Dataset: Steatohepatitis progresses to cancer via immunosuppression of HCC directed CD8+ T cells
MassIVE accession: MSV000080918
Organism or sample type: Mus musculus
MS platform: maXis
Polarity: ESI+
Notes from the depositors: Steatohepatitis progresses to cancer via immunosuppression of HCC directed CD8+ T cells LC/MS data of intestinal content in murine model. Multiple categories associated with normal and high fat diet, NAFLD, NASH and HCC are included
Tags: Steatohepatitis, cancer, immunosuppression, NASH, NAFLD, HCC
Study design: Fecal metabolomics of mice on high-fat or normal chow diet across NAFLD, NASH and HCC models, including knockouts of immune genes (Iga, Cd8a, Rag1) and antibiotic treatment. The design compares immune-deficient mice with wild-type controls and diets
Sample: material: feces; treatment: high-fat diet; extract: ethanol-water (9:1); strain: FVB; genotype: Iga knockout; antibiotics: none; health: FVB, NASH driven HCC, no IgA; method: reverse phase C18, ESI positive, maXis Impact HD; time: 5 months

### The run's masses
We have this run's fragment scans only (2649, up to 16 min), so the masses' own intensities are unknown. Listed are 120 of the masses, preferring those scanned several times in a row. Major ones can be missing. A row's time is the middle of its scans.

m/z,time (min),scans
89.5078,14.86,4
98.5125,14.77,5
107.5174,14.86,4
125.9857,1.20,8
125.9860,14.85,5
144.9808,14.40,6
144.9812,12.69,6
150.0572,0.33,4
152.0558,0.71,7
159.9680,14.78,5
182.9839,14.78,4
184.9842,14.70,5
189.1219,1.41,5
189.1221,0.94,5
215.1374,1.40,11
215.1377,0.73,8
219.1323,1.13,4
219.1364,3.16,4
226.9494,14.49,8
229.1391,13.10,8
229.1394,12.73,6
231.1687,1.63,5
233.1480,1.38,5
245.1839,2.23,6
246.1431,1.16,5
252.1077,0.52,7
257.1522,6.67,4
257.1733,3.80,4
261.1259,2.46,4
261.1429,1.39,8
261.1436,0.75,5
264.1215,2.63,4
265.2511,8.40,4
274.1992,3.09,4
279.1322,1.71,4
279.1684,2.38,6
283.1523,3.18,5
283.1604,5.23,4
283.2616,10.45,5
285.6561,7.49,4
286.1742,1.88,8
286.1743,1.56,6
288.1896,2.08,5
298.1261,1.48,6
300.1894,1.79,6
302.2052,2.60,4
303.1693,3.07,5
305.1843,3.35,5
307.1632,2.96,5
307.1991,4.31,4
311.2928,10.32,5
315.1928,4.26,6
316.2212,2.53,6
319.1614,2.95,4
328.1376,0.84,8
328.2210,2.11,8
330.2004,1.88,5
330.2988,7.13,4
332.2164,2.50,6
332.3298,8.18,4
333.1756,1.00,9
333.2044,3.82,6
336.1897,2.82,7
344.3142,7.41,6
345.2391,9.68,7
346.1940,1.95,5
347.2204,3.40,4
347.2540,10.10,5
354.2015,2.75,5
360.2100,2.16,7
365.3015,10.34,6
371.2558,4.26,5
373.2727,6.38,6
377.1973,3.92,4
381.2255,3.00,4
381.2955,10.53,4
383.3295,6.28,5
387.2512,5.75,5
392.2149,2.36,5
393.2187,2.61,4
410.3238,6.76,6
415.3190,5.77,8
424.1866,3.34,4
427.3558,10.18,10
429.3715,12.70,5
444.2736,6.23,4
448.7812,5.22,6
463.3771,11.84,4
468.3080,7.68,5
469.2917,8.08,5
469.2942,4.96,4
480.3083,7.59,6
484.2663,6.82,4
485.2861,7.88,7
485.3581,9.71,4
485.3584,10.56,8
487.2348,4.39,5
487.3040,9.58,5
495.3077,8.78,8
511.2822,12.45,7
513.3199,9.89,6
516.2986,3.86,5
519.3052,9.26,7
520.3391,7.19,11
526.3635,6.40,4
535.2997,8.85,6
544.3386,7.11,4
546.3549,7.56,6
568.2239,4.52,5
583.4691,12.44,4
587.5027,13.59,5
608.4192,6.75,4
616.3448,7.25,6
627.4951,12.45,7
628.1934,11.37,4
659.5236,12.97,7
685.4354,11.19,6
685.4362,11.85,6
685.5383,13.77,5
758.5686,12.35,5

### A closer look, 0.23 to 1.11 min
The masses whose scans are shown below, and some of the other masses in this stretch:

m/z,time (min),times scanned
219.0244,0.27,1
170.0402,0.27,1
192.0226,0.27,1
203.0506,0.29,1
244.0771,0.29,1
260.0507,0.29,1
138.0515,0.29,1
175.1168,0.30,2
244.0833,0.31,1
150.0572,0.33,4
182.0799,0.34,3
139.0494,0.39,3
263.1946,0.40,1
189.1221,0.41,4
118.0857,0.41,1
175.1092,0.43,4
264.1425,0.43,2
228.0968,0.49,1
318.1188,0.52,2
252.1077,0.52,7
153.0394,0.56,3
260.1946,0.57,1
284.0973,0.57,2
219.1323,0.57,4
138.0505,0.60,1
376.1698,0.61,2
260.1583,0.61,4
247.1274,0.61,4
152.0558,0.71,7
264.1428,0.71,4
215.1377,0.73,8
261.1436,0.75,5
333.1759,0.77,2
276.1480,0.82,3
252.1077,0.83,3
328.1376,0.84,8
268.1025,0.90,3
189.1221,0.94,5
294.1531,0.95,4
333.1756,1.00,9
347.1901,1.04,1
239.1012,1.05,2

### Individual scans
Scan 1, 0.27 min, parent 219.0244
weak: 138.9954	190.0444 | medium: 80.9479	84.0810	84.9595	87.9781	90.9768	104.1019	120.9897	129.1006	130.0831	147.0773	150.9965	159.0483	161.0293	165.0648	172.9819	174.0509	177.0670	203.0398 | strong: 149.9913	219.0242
Reads as inorganic or metal-containing ion. This scan alone may not settle the call. (p = 0.72)

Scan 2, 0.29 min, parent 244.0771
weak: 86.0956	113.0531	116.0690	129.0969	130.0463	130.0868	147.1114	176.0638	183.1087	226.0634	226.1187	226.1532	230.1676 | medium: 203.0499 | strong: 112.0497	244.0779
C8H15NNaO6+; most likely C8H15NO6 as [M+Na]+. No structure assigned. (p = 0.75). Likely class: Organooxygen compounds.
Ranked candidates for C8H15NO6 [M+Na]+:
  N-Acetyl-D-Mannosamine, CC(=O)NC(C=O)C(O)C(O)C(O)CO (21%)
  N-acetylglucosamine, CC(=O)NC1C(O)OC(CO)C(O)C1O (11%)
  something else (68%)
Peak formulas, by exact mass:
  m/z 244.0779 C8H15NNaO6+ (precursor)
  m/z 203.0499 C6H12NaO6+ (loss of C2H3N)

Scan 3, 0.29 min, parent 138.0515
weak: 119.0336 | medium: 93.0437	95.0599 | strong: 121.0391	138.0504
Ion formula probably C5H9NNaO2+. Another ion of the same compound would help confirm this.

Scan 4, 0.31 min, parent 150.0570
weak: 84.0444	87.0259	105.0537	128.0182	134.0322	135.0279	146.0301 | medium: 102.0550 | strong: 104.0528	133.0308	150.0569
Methionine, CSCCC(N)C(=O)O; C5H11NO2S, [M+H]+. No standard was run. (p = 0.91). Likely class: Carboxylic acids and derivatives.
Ranked candidates for C5H11NO2S [M+H]+:
  Methionine, CSCCC(N)C(=O)O (91%)
  something else (9%)
Peak formulas, by exact mass:
  m/z 150.0569 C5H12NO2S+ (precursor)
  m/z 133.0308 C5H9O2S+ (loss of NH3)
  m/z 104.0528 C4H10NS+ (loss of CH2O2)
  m/z 102.0550 C4H8NO2+ (loss of CH4S)
  m/z 87.0259 C4H7S+ (loss of CH5NO2)

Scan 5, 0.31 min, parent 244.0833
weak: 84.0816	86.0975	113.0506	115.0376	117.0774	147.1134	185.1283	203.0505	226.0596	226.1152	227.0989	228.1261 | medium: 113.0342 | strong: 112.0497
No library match. Candidate ion formulas, none certain: C10H15ClN3O2+ 0.10.

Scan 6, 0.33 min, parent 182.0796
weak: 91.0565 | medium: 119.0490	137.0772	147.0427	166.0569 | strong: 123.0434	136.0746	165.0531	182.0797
[M+H]+ of Tyrosine (C9H11NO3); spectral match. NC(Cc1ccc(O)cc1)C(=O)O.
Peak formulas, by exact mass:
  m/z 182.0797 C9H12NO3+ (precursor)
  m/z 165.0531 C9H9O3+ (loss of NH3)
  m/z 147.0427 C9H7O2+ (loss of H2O + NH3)
  m/z 136.0746 C8H10NO+ (loss of CH2O2)
  m/z 123.0434 C7H7O2+ (loss of C2H5NO)
  m/z 119.0490 C8H7O+ (loss of CH5NO2)

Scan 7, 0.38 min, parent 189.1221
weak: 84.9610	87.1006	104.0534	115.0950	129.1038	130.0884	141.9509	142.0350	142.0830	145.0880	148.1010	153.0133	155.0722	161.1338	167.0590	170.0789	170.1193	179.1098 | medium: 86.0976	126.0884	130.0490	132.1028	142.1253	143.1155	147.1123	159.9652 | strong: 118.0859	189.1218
C8H17N2O3+; most likely C8H16N2O3 as [M+H]+. No structure assigned. (p = 0.94). Likely class: Carboxylic acids and derivatives.
Peak formulas, by exact mass:
  m/z 189.1218 C8H17N2O3+ (precursor)
  m/z 147.1123 C6H15N2O2+ (loss of C2H2O)
  m/z 143.1155 C7H15N2O+ (loss of CH2O2)
  m/z 132.1028 C6H14NO2+ (loss of C2H3NO)
  m/z 130.0490 C5H8NO3+ (loss of C3H9N)
  m/z 118.0859 C5H12NO2+ (loss of C3H5NO)
  m/z 86.0976 C5H12N+ (loss of C3H5NO3)

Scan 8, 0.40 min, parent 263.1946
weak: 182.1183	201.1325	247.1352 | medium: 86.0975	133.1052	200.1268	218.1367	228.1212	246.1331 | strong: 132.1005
Composition C12H27N2O4+; not identified further. (p = 1.00). Likely class: Carboxylic acids and derivatives.
Peak formulas, by exact mass:
  m/z 218.1367 C10H20NO4+ (loss of C2H7N)
  m/z 200.1268 C10H18NO3+
  m/z 132.1005 C6H14NO2+ (loss of C6H13NO2)
  m/z 86.0975 C5H12N+ (loss of C7H15NO4)

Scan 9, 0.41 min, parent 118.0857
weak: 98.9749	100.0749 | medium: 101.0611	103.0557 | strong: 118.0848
Composition C5H12NO2+; not identified further. (p = 0.94).
Peak formulas, by exact mass:
  m/z 118.0848 C5H12NO2+ (precursor)
  m/z 101.0611 C5H9O2+ (loss of NH3)
  m/z 100.0749 C5H10NO+ (loss of H2O)

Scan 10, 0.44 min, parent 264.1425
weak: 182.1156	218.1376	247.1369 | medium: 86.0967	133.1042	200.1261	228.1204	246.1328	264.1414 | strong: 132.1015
C11H22NO6+; most likely C11H21NO6 as [M+H]+. No structure assigned. (p = 0.98). Likely class: Carboxylic acids and derivatives.
Ranked candidates for C11H21NO6 [M+H]+:
  CC(C)CC(NCC(=O)C(O)C(O)CO)C(=O)O (8%)
  CC(C)CC(NC1OC(CO)C(O)C1O)C(=O)O (in silico) (3%)
  CC(C)CC(NC(=O)CC(O)C(O)CO)C(=O)O (in silico) (3%)
  something else (86%)
Peak formulas, by exact mass:
  m/z 264.1414 C11H22NO6+ (precursor)
  m/z 246.1328 C11H20NO5+ (loss of H2O)
  m/z 228.1204 C11H18NO4+ (loss of 2 H2O)
  m/z 200.1261 C10H18NO3+ (loss of CH2O2 + H2O)
  m/z 132.1015 C6H14NO2+ (loss of C5H8O4)
  m/z 86.0967 C5H12N+ (loss of C6H10O6)

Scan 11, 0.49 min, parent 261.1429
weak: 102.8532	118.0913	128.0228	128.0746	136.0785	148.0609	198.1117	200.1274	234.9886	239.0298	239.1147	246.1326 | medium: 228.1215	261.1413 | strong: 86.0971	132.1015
C11H21N2O5+; most likely C11H20N2O5 as [M+H]+. No structure assigned. (p = 0.94). Likely class: Carboxylic acids and derivatives.
Ranked candidates for C11H20N2O5 [M+H]+:
  gamma-Glutamylleucine, CC(C)CC(NC(=O)CCC(N)C(=O)O)C(=O)O (22%)
  gamma-Glu-Ile, CCC(C)C(NC(=O)CCC(N)C(=O)O)C(=O)O (9%)
  2-[[(4S)-4-amino-4-carboxybutanoyl]amino]hexanoic acid, CCCCC(NC(=O)CCC(N)C(=O)O)C(=O)O (5%)
  Glu-Leu, CC(C)CC(NC(=O)C(N)CCC(=O)O)C(=O)O (4%)
  something else (60%)
Peak formulas, by exact mass:
  m/z 261.1413 C11H21N2O5+ (precursor)
  m/z 200.1274 C10H18NO3+ (loss of CH3NO2)
  m/z 132.1015 C6H14NO2+ (loss of C5H7NO3)
  m/z 86.0971 C5H12N+ (loss of C6H9NO5)

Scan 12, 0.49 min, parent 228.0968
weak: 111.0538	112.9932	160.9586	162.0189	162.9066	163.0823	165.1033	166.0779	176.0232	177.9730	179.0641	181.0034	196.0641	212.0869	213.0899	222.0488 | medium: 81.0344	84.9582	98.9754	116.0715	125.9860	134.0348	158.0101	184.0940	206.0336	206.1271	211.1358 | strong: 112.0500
Composition C9H14N3O4+; not identified further. This scan alone may not settle the call. (p = 0.95).
Ranked candidates for C9H13N3O4 [M+H]+:
  Deoxycytidine, N=c1ccn(C2CC(O)C(CO)O2)c(O)n1 (27%)
  something else (73%)
Peak formulas, by exact mass:
  m/z 134.0348 C6H4N3O+
  m/z 116.0715 C5H10NO2+ (loss of C4H4N2O2)
  m/z 112.0500 C4H6N3O+ (loss of C5H8O3)
  m/z 81.0344 C5H5O+ (loss of C4H9N3O3)

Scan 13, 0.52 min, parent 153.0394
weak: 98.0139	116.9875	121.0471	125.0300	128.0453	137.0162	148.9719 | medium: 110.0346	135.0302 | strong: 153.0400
C5H5N4O2+; most likely C5H4N4O2 as [M+H]+. No structure assigned. (p = 0.99).
Ranked candidates for C5H4N4O2 [M+H]+:
  Oxypurinol, O=c1nc2[nH][nH]cc-2c(=O)[nH]1 (37%)
  something else (63%)
Peak formulas, by exact mass:
  m/z 153.0400 C5H5N4O2+ (precursor)
  m/z 135.0302 C5H3N4O+ (loss of H2O)
  m/z 110.0346 C4H4N3O+ (loss of HNCO)

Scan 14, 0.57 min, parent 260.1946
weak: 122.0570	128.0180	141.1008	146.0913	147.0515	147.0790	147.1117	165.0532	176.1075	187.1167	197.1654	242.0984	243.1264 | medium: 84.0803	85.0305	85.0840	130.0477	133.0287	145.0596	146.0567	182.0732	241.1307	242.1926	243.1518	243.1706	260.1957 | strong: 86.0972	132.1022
C12H26N3O3+; most likely C12H25N3O3 as [M+H]+. No structure assigned. (p = 0.91).
Peak formulas, by exact mass:
  m/z 260.1957 C12H26N3O3+ (precursor)
  m/z 243.1706 C12H23N2O3+ (loss of NH3)
  m/z 197.1654 C11H21N2O+ (loss of CH5NO2)
  m/z 147.1117 C6H15N2O2+ (loss of C6H11NO)
  m/z 146.0913 C5H12N3O2+ (loss of C7H14O)
  m/z 146.0567 C4H8N3O3+ (loss of C8H18)
  m/z 145.0596 C5H9N2O3+ (loss of C7H17N)
  m/z 141.1008 C7H13N2O+ (loss of C5H13NO2)
  m/z 133.0287 C8H5O2+
  m/z 132.1022 C6H14NO2+ (loss of C6H12N2O)
  m/z 130.0477 C5H8NO3+ (loss of C7H18N2)
  m/z 86.0972 C5H12N+ (loss of C7H14N2O3)
  m/z 84.0803 C5H10N+ (loss of C7H16N2O3)

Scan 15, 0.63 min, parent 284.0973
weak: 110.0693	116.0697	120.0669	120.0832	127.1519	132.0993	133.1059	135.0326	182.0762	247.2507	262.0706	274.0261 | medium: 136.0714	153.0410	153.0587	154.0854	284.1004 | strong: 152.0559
Tentatively Guanosine, Nc1nc2c(ncn2C2OC(CO)C(O)C2O)c(=O)[nH]1 or a related isomer (C10H13N5O5, [M+H]+). (p = 0.69). Likely class: Purine nucleosides.
Peak formulas, by exact mass:
  m/z 284.1004 C10H14N5O5+ (precursor)
  m/z 154.0854 C8H12NO2+ (loss of C2H2N4O3)
  m/z 153.0410 C5H5N4O2+ (loss of C5H9NO3)
  m/z 152.0559 C5H6N5O+ (loss of C5H8O4)
  m/z 136.0714 C3H10N3O3+ (loss of C7H4N2O2)

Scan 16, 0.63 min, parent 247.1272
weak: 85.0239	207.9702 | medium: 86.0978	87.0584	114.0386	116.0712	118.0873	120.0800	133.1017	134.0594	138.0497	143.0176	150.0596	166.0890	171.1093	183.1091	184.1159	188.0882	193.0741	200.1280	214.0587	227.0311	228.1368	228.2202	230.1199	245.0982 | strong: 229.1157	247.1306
Ion formula probably C10H19N2O5+. (p = 0.60).
Peak formulas, by exact mass:
  m/z 247.1306 C10H19N2O5+ (precursor)
  m/z 229.1157 C10H17N2O4+ (loss of H2O)
  m/z 134.0594 C8H8NO+
  m/z 120.0800 C8H10N+
  m/z 118.0873 C5H12NO2+ (loss of C5H7NO3)
  m/z 116.0712 C5H10NO2+ (loss of C5H9NO3)
  m/z 86.0978 C5H12N+ (loss of C5H7NO5)

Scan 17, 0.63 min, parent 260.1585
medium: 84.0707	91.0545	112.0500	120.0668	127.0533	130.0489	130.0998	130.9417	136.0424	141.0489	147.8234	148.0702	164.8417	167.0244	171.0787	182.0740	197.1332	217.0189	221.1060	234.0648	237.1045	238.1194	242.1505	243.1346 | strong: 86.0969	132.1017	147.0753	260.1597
C11H22N3O4+; most likely C11H21N3O4 as [M+H]+. No structure assigned. (p = 0.88).
Ranked candidates for C11H21N3O4 [M+H]+:
  CC(C)CC(NC(=O)CCC(N)C(N)=O)C(=O)O (in silico) (11%)
  Leucyl-Gamma-glutamate, CC(C)CC(N)C(=O)NC(=O)CCC(N)C(=O)O (10%)
  something else (79%)
Peak formulas, by exact mass:
  m/z 260.1597 C11H22N3O4+ (precursor)
  m/z 243.1346 C11H19N2O4+ (loss of NH3)
  m/z 242.1505 C11H20N3O3+ (loss of H2O)
  m/z 148.0702 C4H10N3O3+ (loss of C7H12O)
  m/z 147.0753 C5H11N2O3+ (loss of C6H11NO)
  m/z 132.1017 C6H14NO2+ (loss of C5H8N2O2)
  m/z 130.0489 C5H8NO3+ (loss of C6H14N2O)
  m/z 127.0533 C10H7+
  m/z 112.0500 C4H6N3O+ (loss of C7H16O3)
  m/z 91.0545 C7H7+
  m/z 86.0969 C5H12N+ (loss of C6H10N2O4)

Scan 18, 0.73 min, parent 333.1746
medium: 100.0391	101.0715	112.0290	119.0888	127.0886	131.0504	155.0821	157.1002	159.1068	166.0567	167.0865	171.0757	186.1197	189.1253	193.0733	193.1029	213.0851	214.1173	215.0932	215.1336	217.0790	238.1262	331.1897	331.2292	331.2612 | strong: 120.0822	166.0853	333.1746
C16H26N2NaO4+; most likely C16H26N2O4 as [M+Na]+. No structure assigned. This scan alone may not settle the call. (p = 0.72).
Peak formulas, by exact mass:
  m/z 333.1746 C16H26N2NaO4+ (precursor)
  m/z 215.1336 C8H20N2NaO3+ (loss of C8H6O)
  m/z 166.0853 C9H12NO2+ (loss of C7H14NNaO2)
  m/z 157.1002 C12H13+
  m/z 131.0504 C9H7O+
  m/z 101.0715 C4H9N2O+
  m/z 100.0391 C4H6NO2+

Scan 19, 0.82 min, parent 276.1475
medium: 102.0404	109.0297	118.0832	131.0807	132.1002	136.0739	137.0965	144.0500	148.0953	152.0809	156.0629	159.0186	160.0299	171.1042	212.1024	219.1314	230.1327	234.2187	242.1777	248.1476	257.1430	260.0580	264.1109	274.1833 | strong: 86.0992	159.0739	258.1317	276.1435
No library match. Formula: undetermined.

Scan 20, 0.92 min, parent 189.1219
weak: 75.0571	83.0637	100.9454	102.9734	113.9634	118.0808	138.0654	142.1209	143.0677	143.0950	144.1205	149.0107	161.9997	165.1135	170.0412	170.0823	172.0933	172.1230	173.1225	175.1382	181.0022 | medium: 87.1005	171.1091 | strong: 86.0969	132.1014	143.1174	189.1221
C8H17N2O3+; most likely C8H16N2O3 as [M+H]+. No structure assigned. (p = 0.96). Likely class: Carboxylic acids and derivatives.
Ranked candidates for C8H16N2O3 [M+H]+:
  Gly-Ile, CCC(C)C(NC(=O)CN)C(=O)O (17%)
  something else (83%)
Peak formulas, by exact mass:
  m/z 189.1221 C8H17N2O3+ (precursor)
  m/z 143.1174 C7H15N2O+ (loss of CH2O2)
  m/z 132.1014 C6H14NO2+ (loss of C2H3NO)
  m/z 86.0969 C5H12N+ (loss of C3H5NO3)

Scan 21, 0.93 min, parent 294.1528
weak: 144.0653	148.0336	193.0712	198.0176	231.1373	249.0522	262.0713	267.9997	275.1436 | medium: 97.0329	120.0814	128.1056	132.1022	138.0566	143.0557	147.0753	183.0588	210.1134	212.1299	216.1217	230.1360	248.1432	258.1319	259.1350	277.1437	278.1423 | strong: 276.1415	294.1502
C12H24NO7+; most likely C12H23NO7 as [M+H]+. No structure assigned. (p = 0.82).
Peak formulas, by exact mass:
  m/z 294.1502 C12H24NO7+ (precursor)
  m/z 276.1415 C12H22NO6+ (loss of H2O)
  m/z 258.1319 C12H20NO5+ (loss of 2 H2O)
  m/z 230.1360 C11H20NO4+ (loss of CH2O2 + H2O)
  m/z 216.1217 C10H18NO4+ (loss of C2H6O3)
  m/z 210.1134 C11H16NO3+
  m/z 193.0712 C7H13O6+ (loss of C5H11NO)
  m/z 144.0653 C6H10NO3+ (loss of C6H14O4)
  m/z 132.1022 C6H14NO2+ (loss of C6H10O5)
  m/z 128.1056 C7H14NO+ (loss of C5H10O6)
  m/z 120.0814 C8H10N+

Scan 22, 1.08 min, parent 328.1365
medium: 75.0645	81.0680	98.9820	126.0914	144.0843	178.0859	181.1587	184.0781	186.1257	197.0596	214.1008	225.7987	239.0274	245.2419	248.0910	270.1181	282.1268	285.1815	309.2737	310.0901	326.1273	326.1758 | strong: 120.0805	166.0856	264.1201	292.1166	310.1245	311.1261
Composition C15H22NO7+; not identified further. (p = 0.92).
Peak formulas, by exact mass:
  m/z 310.1245 C15H20NO6+ (loss of H2O)
  m/z 292.1166 C15H18NO5+ (loss of 2 H2O)
  m/z 264.1201 C14H18NO4+ (loss of CH2O2 + H2O)
  m/z 248.0910 C13H14NO4+
  m/z 197.0596 C13H9O2+
  m/z 186.1257 C13H16N+ (loss of C2H6O7)
  m/z 181.1587 C12H21O+ (loss of C3HNO6)
  m/z 178.0859 C10H12NO2+ (loss of C5H10O5)
  m/z 166.0856 C9H12NO2+ (loss of C6H10O5)
  m/z 126.0914 C7H12NO+
  m/z 120.0805 C8H10N+
  m/z 81.0680 C6H9+

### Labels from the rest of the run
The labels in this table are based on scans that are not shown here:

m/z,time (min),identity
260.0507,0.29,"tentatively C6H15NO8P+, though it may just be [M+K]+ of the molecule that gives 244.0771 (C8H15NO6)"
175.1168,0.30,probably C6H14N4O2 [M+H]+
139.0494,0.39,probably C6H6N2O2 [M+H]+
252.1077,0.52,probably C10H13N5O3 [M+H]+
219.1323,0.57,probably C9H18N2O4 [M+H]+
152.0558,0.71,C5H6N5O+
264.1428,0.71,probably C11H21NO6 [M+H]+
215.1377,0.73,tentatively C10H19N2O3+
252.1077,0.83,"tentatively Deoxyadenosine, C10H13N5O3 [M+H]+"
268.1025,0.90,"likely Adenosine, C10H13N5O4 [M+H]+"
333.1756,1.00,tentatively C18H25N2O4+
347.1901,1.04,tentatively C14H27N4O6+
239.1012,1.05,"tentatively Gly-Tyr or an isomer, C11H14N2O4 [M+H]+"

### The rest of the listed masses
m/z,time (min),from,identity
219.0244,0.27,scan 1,probably an inorganic or metal-containing ion
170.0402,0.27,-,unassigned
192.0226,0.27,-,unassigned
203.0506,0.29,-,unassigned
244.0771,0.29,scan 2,probably C8H15NO6 [M+Na]+
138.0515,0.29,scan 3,tentatively C5H9NNaO2+
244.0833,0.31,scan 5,unassigned
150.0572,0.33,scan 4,"Methionine, C5H11NO2S [M+H]+"
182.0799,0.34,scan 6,"putatively Tyrosine, C9H11NO3 [M+H]+"
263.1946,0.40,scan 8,C12H27N2O4+
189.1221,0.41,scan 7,probably C8H16N2O3 [M+H]+
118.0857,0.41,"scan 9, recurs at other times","C5H12NO2+ (perhaps background, or a peak's tail)"
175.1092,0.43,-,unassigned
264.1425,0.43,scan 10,probably C11H21NO6 [M+H]+
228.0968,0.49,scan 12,probably C9H14N3O4+
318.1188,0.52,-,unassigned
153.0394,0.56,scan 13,probably C5H4N4O2 [M+H]+
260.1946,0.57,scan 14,probably C12H25N3O3 [M+H]+
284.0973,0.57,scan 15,"tentatively Guanosine or an isomer, C10H13N5O5 [M+H]+"
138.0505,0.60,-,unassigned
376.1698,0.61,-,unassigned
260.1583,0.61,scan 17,probably C11H21N3O4 [M+H]+
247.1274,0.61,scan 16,tentatively C10H19N2O5+
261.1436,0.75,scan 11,probably C11H20N2O5 [M+H]+
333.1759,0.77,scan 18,probably C16H26N2O4 [M+Na]+
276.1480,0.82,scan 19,unassigned
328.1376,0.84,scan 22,C15H22NO7+
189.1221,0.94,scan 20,probably C8H16N2O3 [M+H]+
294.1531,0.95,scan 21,probably C12H23NO7 [M+H]+